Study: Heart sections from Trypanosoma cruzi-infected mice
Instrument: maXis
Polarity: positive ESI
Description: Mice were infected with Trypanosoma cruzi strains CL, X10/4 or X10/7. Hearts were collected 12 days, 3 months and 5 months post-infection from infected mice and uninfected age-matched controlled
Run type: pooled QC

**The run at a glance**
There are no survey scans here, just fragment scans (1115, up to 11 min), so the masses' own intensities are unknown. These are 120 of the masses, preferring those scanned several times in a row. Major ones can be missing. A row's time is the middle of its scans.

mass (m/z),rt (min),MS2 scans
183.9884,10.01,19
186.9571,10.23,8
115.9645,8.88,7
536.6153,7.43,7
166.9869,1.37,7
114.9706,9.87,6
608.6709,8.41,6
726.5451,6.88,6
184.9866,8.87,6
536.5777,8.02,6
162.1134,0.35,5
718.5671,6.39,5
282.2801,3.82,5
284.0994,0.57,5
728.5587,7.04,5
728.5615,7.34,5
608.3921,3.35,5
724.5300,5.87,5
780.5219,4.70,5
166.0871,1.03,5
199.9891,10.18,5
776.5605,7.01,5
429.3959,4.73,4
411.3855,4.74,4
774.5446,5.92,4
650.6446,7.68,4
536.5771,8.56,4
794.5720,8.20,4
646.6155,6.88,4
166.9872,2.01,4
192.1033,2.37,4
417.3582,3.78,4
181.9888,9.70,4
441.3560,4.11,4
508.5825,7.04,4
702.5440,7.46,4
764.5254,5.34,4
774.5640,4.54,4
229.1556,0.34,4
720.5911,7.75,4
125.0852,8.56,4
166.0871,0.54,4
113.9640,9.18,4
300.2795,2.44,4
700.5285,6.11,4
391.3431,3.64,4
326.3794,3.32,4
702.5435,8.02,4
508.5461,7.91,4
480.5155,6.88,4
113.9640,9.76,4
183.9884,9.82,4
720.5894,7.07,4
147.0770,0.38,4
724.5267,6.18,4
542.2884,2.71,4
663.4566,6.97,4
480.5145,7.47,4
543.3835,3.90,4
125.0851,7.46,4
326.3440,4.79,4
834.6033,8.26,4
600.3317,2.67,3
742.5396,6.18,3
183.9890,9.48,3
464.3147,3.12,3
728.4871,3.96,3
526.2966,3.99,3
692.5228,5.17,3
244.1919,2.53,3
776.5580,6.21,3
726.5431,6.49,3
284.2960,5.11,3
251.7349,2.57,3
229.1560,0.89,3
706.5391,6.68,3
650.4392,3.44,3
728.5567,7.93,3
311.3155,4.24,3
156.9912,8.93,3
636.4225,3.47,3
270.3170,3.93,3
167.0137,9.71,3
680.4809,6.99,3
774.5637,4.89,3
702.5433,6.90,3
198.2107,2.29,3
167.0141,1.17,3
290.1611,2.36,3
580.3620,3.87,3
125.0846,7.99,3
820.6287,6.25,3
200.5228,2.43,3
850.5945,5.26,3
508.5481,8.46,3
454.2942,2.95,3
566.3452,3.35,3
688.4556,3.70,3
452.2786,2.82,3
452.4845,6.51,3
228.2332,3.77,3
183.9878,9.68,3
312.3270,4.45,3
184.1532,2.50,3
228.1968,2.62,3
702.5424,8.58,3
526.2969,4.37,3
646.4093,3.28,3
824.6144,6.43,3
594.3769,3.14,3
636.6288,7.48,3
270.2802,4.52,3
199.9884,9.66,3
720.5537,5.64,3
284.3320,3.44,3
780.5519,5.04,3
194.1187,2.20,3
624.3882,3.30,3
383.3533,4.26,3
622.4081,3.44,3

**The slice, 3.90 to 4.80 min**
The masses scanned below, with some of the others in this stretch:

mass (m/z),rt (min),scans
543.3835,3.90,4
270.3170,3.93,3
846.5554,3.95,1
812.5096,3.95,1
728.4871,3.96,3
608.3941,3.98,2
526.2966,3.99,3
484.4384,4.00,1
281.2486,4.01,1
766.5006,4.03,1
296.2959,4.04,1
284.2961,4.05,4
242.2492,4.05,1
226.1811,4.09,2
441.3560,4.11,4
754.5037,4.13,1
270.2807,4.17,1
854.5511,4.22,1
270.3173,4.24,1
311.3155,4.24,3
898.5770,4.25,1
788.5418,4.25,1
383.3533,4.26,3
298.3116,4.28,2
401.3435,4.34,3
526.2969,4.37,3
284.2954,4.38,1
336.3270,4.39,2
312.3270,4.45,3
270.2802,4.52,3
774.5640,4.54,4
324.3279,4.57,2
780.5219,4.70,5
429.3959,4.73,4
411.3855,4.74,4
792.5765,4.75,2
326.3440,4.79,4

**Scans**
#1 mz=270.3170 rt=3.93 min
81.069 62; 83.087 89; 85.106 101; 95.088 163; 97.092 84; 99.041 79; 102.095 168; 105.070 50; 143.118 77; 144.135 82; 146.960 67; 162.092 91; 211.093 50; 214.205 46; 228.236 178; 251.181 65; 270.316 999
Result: Ion formula probably C18H40N+. A better scan would help confirm this.

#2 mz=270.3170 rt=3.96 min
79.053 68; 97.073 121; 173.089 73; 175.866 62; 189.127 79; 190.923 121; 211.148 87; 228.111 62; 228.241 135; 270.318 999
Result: Ion formula C18H40N+; adduct and structure open. A better scan would help confirm this.

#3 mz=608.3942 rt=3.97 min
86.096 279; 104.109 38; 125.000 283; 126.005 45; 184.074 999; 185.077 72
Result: Tentatively the lipid PC 22:1;O (C30H58NO9P, [M+H]+). (p = 0.62).
Annotated peaks:
- m/z 86.096 C5H12N+

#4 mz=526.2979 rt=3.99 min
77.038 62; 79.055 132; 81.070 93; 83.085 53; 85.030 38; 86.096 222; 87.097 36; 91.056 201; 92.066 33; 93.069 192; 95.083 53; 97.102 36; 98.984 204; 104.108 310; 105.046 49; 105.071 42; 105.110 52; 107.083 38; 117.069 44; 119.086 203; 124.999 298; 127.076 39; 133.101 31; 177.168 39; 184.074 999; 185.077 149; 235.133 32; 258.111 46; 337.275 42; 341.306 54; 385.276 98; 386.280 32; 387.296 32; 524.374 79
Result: Ion formula probably C27H45NO7P+. (p = 0.52).
Annotated peaks:
- m/z 385.276 C25H37O3+
- m/z 341.306 C21H41O3+
- m/z 337.275 C21H37O3+
- m/z 119.086 C9H11+
- m/z 117.069 C9H9+
- m/z 105.071 C8H9+
- m/z 104.108 C5H14NO+
- m/z 98.984 H4O4P+
- m/z 93.069 C7H9+
- m/z 91.056 C7H7+
- m/z 86.096 C5H12N+
- m/z 83.085 C6H11+
- m/z 81.070 C6H9+
- m/z 79.055 C6H7+
- m/z 77.038 C6H5+

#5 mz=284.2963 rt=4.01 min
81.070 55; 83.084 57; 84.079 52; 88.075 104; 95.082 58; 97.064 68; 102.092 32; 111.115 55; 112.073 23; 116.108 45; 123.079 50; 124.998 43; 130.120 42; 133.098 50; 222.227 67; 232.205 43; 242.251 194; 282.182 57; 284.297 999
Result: Likely formula C18H37NO ([M+H]+, ion C18H38NO+). (p = 0.79).
Annotated peaks:
- m/z 284.297 C18H38NO+ (precursor)
- m/z 242.251 C15H32NO+
- m/z 116.108 C6H14NO+
- m/z 111.115 C8H15+
- m/z 102.092 C5H12NO+
- m/z 97.064 C6H9O+
- m/z 88.075 C4H10NO+
- m/z 84.079 C5H10N+
- m/z 83.084 C6H11+
- m/z 81.070 C6H9+

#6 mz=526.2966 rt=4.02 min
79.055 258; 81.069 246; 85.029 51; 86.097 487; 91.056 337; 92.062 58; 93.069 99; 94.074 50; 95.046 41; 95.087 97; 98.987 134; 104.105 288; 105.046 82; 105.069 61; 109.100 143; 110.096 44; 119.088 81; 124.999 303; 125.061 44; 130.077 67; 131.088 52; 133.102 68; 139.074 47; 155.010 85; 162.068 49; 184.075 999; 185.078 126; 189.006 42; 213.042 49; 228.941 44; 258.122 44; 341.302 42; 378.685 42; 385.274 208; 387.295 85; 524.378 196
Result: Ion formula probably C27H45NO7P+. (p = 0.52).
Annotated peaks:
- m/z 385.274 C25H37O3+
- m/z 341.302 C21H41O3+
- m/z 155.010 C3H8O5P+
- m/z 139.074 C8H11O2+
- m/z 133.102 C10H13+
- m/z 125.061 C7H9O2+
- m/z 110.096 C7H12N+
- m/z 109.100 C8H13+
- m/z 105.069 C8H9+
- m/z 104.105 C5H14NO+
- m/z 95.087 C7H11+
- m/z 93.069 C7H9+
- m/z 91.056 C7H7+
- m/z 86.097 C5H12N+
- m/z 85.029 C4H5O2+
- m/z 81.069 C6H9+
- m/z 79.055 C6H7+

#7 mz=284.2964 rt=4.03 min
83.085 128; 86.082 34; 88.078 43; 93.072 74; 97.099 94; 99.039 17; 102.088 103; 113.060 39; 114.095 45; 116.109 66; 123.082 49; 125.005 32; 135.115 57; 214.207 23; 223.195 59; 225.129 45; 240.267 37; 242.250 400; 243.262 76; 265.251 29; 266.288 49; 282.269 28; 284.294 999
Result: Ion formula probably C18H38NO+. (p = 0.61).
Possible structures for C18H37NO [M+H]+ (probability):
- N-propylpentadecanamide, CCCCCCCCCCCCCCC(=O)NCCC (0.11)
- none of these (0.89)
Annotated peaks:
- m/z 284.294 C18H38NO+ (precursor)
- m/z 242.250 C15H32NO+
- m/z 240.267 C16H34N+
- m/z 135.115 C10H15+
- m/z 116.109 C6H14NO+
- m/z 93.072 C7H9+
- m/z 83.085 C6H11+

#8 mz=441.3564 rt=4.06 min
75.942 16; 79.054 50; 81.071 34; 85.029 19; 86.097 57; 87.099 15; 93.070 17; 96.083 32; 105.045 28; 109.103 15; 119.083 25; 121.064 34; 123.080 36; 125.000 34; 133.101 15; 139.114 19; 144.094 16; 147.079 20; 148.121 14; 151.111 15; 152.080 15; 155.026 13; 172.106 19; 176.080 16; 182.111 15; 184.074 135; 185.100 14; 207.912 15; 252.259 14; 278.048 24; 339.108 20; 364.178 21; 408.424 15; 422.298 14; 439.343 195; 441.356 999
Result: Fragments with one fitting formula: 109.103 C8H13+, 86.097 C5H12N+, 81.071 C6H9+. Formula: undetermined. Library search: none.

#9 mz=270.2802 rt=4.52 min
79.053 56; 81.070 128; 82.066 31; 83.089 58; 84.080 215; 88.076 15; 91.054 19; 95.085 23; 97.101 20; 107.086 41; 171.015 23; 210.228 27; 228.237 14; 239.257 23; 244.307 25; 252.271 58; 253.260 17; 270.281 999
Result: Likely formula C17H35NO ([M+H]+, ion C17H36NO+). (p = 0.73).
Annotated peaks:
- m/z 270.281 C17H36NO+ (precursor)
- m/z 252.271 C17H34N+
- m/z 107.086 C8H11+
- m/z 97.101 C7H13+
- m/z 95.085 C7H11+
- m/z 88.076 C4H10NO+
- m/z 84.080 C5H10N+
- m/z 82.066 C5H8N+
- m/z 81.070 C6H9+
- m/z 79.053 C6H7+

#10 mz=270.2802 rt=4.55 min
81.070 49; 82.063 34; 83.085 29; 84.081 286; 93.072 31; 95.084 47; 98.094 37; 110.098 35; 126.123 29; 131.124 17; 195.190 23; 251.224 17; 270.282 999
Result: Likely formula C17H35NO ([M+H]+, ion C17H36NO+). (p = 0.86).
Annotated peaks:
- m/z 270.282 C17H36NO+ (precursor)
- m/z 110.098 C7H12N+
- m/z 95.084 C7H11+
- m/z 93.072 C7H9+
- m/z 84.081 C5H10N+
- m/z 83.085 C6H11+
- m/z 81.070 C6H9+

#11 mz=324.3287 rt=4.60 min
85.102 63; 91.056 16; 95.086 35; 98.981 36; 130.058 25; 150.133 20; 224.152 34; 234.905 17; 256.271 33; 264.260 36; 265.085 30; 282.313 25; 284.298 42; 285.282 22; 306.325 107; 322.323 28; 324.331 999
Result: Fragments with one fitting formula: 95.086 C7H11+, 85.102 C6H13+. Formula: undetermined. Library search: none.

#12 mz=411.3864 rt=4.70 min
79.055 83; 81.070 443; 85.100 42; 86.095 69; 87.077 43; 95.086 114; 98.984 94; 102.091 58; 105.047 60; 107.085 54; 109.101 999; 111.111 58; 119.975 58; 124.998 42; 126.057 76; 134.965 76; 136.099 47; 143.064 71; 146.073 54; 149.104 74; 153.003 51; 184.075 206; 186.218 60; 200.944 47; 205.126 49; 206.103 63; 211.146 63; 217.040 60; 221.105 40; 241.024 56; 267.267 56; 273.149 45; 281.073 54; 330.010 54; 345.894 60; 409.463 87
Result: Ion formula probably C26H51O3+. A better scan would help confirm this. (p = 0.83).
Possible structures for C26H50O3 [M+H]+ (probability):
- 4-(oxolan-2-yl)butan-2-yl octadecanoate, CCCCCCCCCCCCCCCCCC(=O)OC(C)CCC1CCCO1 (0.07)
- 2-ethylhexyl 8-(3-octyloxiran-2-yl)octanoate, CCCCCCCCC1OC1CCCCCCCC(=O)OCC(CC)CCCC (0.03)
- none of these (0.90)
Annotated peaks:
- m/z 267.267 C18H35O+
- m/z 109.101 C8H13+
- m/z 107.085 C8H11+
- m/z 95.086 C7H11+
- m/z 85.100 C6H13+
- m/z 81.070 C6H9+
- m/z 79.055 C6H7+

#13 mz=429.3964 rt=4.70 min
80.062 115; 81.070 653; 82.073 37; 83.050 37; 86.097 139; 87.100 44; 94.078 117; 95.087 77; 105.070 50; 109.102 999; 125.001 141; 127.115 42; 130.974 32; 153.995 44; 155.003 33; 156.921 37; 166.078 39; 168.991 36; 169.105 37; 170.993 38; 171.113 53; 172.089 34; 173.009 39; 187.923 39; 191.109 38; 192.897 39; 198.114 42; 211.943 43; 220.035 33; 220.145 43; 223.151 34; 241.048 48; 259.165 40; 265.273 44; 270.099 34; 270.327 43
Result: Fragments with one fitting formula: 109.102 C8H13+, 95.087 C7H11+, 86.097 C5H12N+. Formula: undetermined. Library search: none.

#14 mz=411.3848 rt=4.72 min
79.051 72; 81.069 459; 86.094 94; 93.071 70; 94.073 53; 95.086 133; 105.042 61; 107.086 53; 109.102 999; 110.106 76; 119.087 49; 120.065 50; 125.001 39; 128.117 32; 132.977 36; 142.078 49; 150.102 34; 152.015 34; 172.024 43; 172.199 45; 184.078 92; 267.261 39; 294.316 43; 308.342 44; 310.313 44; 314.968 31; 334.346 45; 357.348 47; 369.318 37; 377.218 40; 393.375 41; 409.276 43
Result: Ion formula probably C26H51O3+. (p = 0.82).
Annotated peaks:
- m/z 393.375 C26H49O2+
- m/z 357.348 C26H45+
- m/z 119.087 C9H11+
- m/z 109.102 C8H13+
- m/z 107.086 C8H11+
- m/z 95.086 C7H11+
- m/z 93.071 C7H9+
- m/z 81.069 C6H9+

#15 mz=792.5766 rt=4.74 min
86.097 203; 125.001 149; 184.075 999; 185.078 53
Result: Ion formula probably C42H83NO10P+. Another ion of the same compound would help confirm this. (p = 0.87).
Annotated peaks:
- m/z 86.097 C5H12N+

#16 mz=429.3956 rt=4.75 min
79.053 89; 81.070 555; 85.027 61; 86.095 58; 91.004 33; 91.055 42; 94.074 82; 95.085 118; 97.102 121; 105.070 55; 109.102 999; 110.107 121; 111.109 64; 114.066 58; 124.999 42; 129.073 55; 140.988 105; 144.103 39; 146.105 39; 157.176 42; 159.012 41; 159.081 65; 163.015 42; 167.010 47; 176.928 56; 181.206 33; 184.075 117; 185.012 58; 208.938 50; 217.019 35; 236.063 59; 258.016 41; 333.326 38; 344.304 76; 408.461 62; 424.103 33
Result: Ion formula probably C26H53O4+. A better scan would help confirm this. (p = 0.79).
Annotated peaks:
- m/z 109.102 C8H13+
- m/z 105.070 C8H9+
- m/z 97.102 C7H13+
- m/z 95.085 C7H11+
- m/z 91.055 C7H7+
- m/z 85.027 C4H5O2+
- m/z 81.070 C6H9+
- m/z 79.053 C6H7+

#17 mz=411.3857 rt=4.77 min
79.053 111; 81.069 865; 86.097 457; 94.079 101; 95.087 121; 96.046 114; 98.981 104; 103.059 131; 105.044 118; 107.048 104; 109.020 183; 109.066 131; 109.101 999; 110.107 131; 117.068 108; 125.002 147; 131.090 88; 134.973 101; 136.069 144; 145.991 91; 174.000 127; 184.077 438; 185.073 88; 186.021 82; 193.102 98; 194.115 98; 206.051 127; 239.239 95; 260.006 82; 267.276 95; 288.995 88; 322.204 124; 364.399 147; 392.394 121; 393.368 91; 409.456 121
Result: Fragments with one fitting formula: 95.087 C7H11+, 86.097 C5H12N+. Formula: undetermined. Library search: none.

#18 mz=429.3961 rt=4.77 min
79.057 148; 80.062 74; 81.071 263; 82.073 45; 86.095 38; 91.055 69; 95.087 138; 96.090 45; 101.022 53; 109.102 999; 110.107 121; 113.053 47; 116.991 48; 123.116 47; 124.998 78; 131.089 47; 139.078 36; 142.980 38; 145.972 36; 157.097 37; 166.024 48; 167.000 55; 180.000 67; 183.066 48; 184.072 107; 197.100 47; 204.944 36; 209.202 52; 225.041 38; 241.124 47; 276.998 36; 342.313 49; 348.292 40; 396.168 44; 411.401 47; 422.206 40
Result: Ion formula probably C26H53O4+. A better scan would help confirm this. (p = 0.80).
Annotated peaks:
- m/z 123.116 C9H15+
- m/z 109.102 C8H13+
- m/z 101.022 C4H5O3+
- m/z 95.087 C7H11+
- m/z 91.055 C7H7+
- m/z 81.071 C6H9+

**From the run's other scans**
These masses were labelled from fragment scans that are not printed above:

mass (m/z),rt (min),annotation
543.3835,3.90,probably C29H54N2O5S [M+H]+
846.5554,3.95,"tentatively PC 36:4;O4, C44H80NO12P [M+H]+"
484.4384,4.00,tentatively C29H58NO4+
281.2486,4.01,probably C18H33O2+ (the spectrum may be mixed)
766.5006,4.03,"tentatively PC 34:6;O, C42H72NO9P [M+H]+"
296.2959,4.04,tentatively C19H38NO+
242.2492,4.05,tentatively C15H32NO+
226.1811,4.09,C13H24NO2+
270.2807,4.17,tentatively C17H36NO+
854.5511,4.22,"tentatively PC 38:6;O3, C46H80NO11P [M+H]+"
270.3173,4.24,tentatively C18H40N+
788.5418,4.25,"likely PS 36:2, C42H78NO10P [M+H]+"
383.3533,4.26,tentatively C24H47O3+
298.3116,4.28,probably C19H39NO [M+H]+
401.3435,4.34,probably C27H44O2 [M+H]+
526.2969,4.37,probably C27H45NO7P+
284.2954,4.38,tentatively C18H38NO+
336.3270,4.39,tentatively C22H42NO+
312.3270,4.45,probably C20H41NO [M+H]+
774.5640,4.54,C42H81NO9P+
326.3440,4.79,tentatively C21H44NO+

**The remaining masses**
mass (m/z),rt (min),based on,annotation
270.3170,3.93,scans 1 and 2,tentatively C18H40N+
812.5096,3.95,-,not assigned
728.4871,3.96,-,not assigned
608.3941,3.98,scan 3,"tentatively PC 22:1;O, C30H58NO9P [M+H]+"
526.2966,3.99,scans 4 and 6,tentatively C27H45NO7P+
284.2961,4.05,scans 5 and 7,probably C18H37NO [M+H]+
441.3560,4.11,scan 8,not assigned
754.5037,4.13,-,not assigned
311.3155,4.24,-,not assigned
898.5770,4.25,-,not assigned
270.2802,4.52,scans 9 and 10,probably C17H35NO [M+H]+
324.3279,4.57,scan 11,not assigned
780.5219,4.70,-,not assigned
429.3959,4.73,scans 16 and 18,tentatively C26H53O4+
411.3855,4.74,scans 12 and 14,tentatively C26H51O3+
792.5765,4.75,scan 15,tentatively C42H83NO10P+